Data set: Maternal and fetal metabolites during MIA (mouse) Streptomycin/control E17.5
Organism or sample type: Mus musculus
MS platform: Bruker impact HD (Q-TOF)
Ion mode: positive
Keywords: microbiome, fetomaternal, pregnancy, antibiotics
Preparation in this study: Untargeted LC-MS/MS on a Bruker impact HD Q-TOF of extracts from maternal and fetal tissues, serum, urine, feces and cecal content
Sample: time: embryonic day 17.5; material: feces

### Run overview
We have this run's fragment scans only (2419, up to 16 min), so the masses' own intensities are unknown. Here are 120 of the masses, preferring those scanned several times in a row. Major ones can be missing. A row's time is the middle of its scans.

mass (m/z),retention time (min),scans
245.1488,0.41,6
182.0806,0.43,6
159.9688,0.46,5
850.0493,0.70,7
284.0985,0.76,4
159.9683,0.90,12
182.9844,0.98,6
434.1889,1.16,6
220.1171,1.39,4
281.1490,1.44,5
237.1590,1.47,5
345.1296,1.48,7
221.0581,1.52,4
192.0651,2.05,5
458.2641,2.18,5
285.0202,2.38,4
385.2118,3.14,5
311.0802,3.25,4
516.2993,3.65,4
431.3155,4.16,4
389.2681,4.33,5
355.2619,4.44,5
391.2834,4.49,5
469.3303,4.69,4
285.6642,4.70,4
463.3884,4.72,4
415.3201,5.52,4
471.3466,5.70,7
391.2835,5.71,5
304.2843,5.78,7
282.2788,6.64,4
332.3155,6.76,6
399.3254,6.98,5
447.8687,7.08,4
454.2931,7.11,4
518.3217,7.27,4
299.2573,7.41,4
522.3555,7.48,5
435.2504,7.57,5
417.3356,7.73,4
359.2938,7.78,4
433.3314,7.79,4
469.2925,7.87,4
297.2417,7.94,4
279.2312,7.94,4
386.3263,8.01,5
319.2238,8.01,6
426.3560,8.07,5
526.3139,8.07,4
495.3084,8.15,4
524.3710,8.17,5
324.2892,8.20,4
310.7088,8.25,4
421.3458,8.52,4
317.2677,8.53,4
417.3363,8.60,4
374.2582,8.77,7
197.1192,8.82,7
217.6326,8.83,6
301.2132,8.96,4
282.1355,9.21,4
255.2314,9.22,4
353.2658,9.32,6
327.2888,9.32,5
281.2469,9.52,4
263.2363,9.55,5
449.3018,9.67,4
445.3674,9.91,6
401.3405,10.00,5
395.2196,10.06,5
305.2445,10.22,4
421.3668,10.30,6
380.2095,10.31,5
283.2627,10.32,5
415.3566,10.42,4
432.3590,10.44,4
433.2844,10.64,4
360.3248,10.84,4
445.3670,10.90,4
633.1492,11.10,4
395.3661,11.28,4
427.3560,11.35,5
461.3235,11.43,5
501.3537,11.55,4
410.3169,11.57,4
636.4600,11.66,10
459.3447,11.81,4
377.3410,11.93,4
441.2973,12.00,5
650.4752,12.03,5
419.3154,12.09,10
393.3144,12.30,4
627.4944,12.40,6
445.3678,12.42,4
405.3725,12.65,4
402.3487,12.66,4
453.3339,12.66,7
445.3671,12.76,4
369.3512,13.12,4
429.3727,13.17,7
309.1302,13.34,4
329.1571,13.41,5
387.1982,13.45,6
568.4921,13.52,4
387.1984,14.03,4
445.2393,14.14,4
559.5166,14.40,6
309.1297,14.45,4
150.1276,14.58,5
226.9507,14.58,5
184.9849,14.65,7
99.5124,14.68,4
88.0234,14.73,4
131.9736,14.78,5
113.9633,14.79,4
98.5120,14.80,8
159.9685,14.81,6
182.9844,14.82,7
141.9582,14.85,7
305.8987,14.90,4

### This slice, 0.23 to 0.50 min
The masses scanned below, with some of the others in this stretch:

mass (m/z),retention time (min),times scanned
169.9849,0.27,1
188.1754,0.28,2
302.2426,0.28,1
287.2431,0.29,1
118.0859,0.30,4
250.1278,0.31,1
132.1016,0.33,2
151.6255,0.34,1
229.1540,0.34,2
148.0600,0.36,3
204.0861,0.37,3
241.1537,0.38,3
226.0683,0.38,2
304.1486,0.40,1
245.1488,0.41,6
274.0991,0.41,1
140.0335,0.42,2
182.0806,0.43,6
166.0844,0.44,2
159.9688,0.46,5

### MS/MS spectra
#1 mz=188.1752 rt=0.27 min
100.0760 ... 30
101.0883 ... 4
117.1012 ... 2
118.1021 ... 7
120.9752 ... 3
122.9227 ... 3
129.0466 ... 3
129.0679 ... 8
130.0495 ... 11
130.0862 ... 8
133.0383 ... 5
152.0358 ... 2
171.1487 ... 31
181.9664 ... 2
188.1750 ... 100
Likely formula C9H21N3O ([M+H]+, ion C9H22N3O+). Confidence 0.94.
Chance of each structure for C9H21N3O [M+H]+: N1-Acetylspermidine, CC(=O)NCCCNCCCCN (29%) | other (71%)
Peaks: 100.0760 C5H10NO+ (loss of C4H12N2) | 117.1012 C5H13N2O+ (loss of C4H9N) | 171.1487 C9H19N2O+ (loss of NH3) | 188.1750 precursor

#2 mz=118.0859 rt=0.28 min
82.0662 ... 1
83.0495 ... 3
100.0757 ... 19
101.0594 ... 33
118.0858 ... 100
Ion formula C5H12NO2+; adduct and structure open. Confidence 1.00.
Peaks: 83.0495 C5H7O+ (loss of H2O + NH3) | 100.0757 C5H10NO+ (loss of H2O) | 101.0594 C5H9O2+ (loss of NH3) | 118.0858 precursor

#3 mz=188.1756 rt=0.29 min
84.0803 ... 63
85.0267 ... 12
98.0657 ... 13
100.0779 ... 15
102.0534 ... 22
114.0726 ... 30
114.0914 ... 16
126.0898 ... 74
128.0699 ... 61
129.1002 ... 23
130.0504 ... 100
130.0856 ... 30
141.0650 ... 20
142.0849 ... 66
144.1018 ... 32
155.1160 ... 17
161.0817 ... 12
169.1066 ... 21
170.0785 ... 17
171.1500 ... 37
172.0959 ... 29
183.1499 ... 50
Likely formula C9H21N3O ([M+H]+, ion C9H22N3O+).

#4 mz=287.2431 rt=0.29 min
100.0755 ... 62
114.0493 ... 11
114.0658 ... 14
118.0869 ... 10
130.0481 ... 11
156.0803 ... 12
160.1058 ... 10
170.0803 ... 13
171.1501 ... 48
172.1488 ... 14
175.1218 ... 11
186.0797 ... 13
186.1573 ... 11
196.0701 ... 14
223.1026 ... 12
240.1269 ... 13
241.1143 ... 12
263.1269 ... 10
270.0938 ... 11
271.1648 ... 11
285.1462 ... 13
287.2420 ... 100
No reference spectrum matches. Formula: undetermined. By mass alone: 114.0658 C4H8N3O+, 100.0755 C5H10NO+.

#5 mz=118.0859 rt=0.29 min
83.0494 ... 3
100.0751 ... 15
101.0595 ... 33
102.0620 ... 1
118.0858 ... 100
Ion formula C5H12NO2+; adduct and structure open. Confidence 1.00.
Peaks: 83.0494 C5H7O+ (loss of H2O + NH3) | 100.0751 C5H10NO+ (loss of H2O) | 101.0595 C5H9O2+ (loss of NH3) | 118.0858 precursor

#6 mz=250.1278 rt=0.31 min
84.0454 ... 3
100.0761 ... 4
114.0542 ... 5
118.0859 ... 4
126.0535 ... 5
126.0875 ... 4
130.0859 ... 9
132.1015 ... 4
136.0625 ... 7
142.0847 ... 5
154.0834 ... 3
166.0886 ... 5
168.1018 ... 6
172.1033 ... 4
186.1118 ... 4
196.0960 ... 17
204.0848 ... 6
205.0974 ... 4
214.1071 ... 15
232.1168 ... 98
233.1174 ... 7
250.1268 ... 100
Likely formula C10H19NO6 ([M+H]+, ion C10H20NO6+). Confidence 0.95.
Chance of each structure for C10H19NO6 [M+H]+: O=C(O)CCCCNCC(=O)C(O)C(O)CO (in silico) (13%) | O=C(O)CCCCNCC1(O)OCC(O)C1O (5%) | other (82%)
Peaks: 100.0761 C5H10NO+ (loss of C5H10O5) | 114.0542 C5H8NO2+ (loss of C5H12O4) | 118.0859 C5H12NO2+ (loss of C5H8O4) | 130.0859 C6H12NO2+ (loss of C4H8O4) | 168.1018 C9H14NO2+ | 196.0960 C10H14NO3+ (loss of 3 H2O) | 214.1071 C10H16NO4+ (loss of 2 H2O) | 232.1168 C10H18NO5+ (loss of H2O) | 250.1268 precursor

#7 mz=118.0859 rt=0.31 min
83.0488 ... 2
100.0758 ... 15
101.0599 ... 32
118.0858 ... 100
Ion formula C5H12NO2+; adduct and structure open. Confidence 1.00.
Peaks: 83.0488 C5H7O+ (loss of H2O + NH3) | 100.0758 C5H10NO+ (loss of H2O) | 101.0599 C5H9O2+ (loss of NH3) | 118.0858 precursor

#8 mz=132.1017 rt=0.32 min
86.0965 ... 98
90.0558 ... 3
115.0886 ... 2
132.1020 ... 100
[M+H]+ of C6H13NO2; a weak lead is Isoleucine, CCC(C)C(N)C(=O)O or something close to it. Confidence 0.53. Class: Carboxylic acids and derivatives.
Peaks: 86.0965 C5H12N+ (loss of CH2O2) | 132.1020 precursor

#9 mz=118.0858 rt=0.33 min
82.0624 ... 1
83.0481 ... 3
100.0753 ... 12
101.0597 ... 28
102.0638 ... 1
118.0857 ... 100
Ion formula C5H12NO2+; adduct and structure open. Confidence 1.00.
Peaks: 83.0481 C5H7O+ (loss of H2O + NH3) | 100.0753 C5H10NO+ (loss of H2O) | 101.0597 C5H9O2+ (loss of NH3) | 118.0857 precursor

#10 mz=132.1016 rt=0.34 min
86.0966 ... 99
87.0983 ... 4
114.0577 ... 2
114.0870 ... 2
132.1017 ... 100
Likely formula C6H13NO2 ([M+H]+, ion C6H14NO2+). Confidence 0.99. Class: Carboxylic acids and derivatives.
Chance of each structure for C6H13NO2 [M+H]+: 2-(propylamino)propanoic acid, CCCNC(C)C(=O)O (10%) | Leucine, CC(C)CC(N)C(=O)O (9%) | other (81%)
Peaks: 86.0966 C5H12N+ (loss of CH2O2) | 132.1017 precursor

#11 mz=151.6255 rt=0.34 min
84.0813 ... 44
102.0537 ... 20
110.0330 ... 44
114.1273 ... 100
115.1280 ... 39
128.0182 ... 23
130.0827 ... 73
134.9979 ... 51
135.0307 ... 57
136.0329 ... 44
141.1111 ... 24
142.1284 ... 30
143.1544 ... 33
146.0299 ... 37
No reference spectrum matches. Formula: undetermined.

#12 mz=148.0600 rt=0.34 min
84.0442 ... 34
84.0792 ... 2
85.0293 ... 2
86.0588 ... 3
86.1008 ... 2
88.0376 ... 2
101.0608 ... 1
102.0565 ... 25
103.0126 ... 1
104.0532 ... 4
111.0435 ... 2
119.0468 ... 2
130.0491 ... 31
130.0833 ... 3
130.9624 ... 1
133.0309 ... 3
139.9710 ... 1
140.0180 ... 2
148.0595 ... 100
Likely glutamic acid, NC(CCC(=O)O)C(=O)O (C5H9NO4, [M+H]+). Confidence 0.88. Class: Carboxylic acids and derivatives. A better scan would help confirm this.
Chance of each structure for C5H9NO4 [M+H]+: glutamic acid, NC(CCC(=O)O)C(=O)O (88%) | other (12%)
Peaks: 84.0442 C4H6NO+ (loss of CH2O2 + H2O) | 86.0588 C4H8NO+ (loss of CH2O3) | 130.0491 C5H8NO3+ (loss of H2O) | 148.0595 precursor

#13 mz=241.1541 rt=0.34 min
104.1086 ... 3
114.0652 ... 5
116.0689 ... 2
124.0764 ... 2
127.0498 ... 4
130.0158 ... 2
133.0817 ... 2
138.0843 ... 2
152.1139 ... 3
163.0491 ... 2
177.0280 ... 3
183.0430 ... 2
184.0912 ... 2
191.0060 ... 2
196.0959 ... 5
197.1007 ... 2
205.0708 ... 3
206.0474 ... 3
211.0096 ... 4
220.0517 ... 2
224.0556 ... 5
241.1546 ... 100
Tentative composition C12H21N2O3+. This spectrum alone may not be enough to confirm it.

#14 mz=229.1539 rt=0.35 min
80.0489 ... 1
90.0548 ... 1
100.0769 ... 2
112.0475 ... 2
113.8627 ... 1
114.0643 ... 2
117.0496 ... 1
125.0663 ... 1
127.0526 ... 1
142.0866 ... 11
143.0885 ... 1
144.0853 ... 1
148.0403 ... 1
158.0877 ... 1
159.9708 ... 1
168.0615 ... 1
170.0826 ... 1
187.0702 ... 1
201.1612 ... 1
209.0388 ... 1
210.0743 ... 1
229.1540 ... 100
Tentative composition C11H21N2O3+. Confidence 0.58.
Peaks: 80.0489 C5H6N+ (loss of C6H15NO3) | 90.0548 C3H8NO2+ (loss of C8H13NO) | 142.0866 C7H12NO2+ (loss of C4H9NO) | 229.1540 precursor

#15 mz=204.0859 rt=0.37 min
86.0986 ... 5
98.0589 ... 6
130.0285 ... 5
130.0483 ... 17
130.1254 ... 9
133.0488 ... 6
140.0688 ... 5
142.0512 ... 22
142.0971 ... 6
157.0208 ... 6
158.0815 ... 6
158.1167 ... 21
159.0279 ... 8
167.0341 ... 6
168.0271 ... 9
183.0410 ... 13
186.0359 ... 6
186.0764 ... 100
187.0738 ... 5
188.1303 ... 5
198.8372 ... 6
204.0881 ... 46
Tentative composition C8H14NO5+. Confidence 0.83.
Peaks: 98.0589 C5H8NO+ (loss of C3H6O4) | 133.0488 C5H9O4+ (loss of C3H5NO) | 158.0815 C7H12NO3+ (loss of CH2O2) | 159.0279 C6H7O5+ (loss of C2H7N) | 186.0764 C8H12NO4+ (loss of H2O) | 204.0881 precursor

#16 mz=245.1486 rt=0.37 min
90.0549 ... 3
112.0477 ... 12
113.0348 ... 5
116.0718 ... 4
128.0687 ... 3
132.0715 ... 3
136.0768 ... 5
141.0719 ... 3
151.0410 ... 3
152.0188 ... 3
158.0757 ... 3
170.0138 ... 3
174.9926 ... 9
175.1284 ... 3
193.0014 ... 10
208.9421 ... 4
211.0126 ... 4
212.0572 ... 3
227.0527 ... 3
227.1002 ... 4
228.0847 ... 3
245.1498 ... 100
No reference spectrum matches. Formula: undetermined. By mass alone: 113.0348 C4H5N2O2+, 90.0549 C3H8NO2+.

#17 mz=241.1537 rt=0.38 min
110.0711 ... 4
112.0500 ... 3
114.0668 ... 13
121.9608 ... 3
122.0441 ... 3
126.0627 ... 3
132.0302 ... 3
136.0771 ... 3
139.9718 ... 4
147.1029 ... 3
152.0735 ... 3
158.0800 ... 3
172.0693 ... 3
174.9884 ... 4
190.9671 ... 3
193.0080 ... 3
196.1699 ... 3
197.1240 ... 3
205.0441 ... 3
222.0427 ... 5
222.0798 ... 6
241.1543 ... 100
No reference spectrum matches. Formula: undetermined.

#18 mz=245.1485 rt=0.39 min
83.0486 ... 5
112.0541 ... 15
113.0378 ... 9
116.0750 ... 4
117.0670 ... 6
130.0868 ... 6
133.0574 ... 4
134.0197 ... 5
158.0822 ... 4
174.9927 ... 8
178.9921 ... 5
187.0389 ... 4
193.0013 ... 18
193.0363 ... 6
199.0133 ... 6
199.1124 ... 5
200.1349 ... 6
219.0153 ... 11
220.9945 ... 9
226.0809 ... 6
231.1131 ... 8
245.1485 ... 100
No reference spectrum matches. Formula: undetermined. By mass alone: 83.0486 C5H7O+.

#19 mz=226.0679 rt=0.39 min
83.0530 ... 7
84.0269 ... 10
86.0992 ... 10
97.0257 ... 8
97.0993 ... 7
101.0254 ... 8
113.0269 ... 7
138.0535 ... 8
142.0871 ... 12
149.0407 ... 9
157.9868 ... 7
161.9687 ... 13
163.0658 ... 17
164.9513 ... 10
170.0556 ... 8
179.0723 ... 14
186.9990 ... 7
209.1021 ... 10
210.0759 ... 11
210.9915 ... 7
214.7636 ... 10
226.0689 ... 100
Ion formula C8H13NNaO5+; adduct and structure open. This ion alone may not settle the call.

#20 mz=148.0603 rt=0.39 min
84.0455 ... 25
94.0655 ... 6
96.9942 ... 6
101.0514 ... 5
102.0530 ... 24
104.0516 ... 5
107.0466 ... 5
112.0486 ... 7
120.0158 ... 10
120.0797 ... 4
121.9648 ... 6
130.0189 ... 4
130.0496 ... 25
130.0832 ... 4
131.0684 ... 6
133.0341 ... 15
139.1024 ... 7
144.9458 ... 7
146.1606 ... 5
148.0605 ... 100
Likely formula C5H9NO4 ([M+H]+, ion C5H10NO4+).

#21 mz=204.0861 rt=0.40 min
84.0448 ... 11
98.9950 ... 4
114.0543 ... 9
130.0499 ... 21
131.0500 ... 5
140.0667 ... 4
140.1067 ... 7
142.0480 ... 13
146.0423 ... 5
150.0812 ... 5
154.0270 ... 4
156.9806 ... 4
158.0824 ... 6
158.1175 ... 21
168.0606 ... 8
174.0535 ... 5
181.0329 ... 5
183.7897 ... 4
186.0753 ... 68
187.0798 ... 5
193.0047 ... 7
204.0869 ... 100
Ion formula C8H14NO5+; adduct and structure open. Confidence 1.00.
Peaks: 84.0448 C4H6NO+ (loss of C4H8O4) | 114.0543 C5H8NO2+ (loss of C3H6O3) | 130.0499 C5H8NO3+ (loss of C3H6O2) | 186.0753 C8H12NO4+ (loss of H2O) | 204.0869 precursor

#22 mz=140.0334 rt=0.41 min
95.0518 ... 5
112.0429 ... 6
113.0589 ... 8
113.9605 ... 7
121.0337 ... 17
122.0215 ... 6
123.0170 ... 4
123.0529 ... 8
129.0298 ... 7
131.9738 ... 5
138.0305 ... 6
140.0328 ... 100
Tentative composition C6H6NO3+. A better scan would help confirm this.

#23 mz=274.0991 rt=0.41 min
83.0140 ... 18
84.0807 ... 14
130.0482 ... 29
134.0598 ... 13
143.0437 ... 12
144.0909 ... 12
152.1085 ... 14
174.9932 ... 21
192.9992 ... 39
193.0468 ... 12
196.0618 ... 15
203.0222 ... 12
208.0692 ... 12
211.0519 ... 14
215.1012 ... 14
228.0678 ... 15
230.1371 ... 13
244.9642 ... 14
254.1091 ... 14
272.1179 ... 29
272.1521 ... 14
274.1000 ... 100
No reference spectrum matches. Formula: undetermined. By mass alone: 84.0807 C5H10N+.

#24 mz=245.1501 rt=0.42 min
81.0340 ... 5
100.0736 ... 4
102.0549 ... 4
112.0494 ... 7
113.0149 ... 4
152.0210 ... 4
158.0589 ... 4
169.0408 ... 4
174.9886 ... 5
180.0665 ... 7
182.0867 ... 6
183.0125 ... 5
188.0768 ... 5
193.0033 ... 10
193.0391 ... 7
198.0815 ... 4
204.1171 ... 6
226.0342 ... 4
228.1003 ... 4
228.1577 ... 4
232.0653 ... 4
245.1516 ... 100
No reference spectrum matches. Formula: undetermined. By mass alone: 102.0549 C4H8NO2+.

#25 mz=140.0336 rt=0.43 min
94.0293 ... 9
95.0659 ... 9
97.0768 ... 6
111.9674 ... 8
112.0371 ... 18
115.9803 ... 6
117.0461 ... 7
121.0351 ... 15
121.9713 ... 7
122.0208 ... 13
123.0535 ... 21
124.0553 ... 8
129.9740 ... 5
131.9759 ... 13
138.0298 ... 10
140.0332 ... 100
Tentative composition C6H6NO3+. A better scan would help confirm this.

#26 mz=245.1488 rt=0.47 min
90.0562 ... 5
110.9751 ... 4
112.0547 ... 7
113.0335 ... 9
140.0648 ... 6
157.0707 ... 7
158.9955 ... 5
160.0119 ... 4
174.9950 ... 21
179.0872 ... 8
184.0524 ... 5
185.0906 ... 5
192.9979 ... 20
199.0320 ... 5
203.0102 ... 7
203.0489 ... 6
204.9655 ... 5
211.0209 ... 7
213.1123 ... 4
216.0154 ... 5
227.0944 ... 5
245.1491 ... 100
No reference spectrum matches. Formula: undetermined.

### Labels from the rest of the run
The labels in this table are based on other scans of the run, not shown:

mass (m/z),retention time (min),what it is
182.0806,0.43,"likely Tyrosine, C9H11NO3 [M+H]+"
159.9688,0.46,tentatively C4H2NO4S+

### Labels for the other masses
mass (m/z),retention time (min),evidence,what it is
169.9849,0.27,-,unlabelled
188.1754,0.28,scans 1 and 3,probably C9H21N3O [M+H]+
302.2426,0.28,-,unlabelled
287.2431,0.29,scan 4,unlabelled
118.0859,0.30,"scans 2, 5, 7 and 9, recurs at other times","C5H12NO2+ (perhaps background, or a peak's tail)"
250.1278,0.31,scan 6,probably C10H19NO6 [M+H]+
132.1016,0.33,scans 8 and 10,"tentatively Isoleucine or an isomer, C6H13NO2 [M+H]+"
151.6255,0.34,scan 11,unlabelled
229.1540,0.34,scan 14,tentatively C11H21N2O3+
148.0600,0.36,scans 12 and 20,"likely glutamic acid, C5H9NO4 [M+H]+"
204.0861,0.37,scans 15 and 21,tentatively C8H14NO5+
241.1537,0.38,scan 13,tentatively C12H21N2O3+
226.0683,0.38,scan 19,probably C8H13NNaO5+
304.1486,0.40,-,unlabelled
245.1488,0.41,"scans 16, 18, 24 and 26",unlabelled
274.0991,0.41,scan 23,unlabelled
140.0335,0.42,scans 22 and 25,tentatively C6H6NO3+
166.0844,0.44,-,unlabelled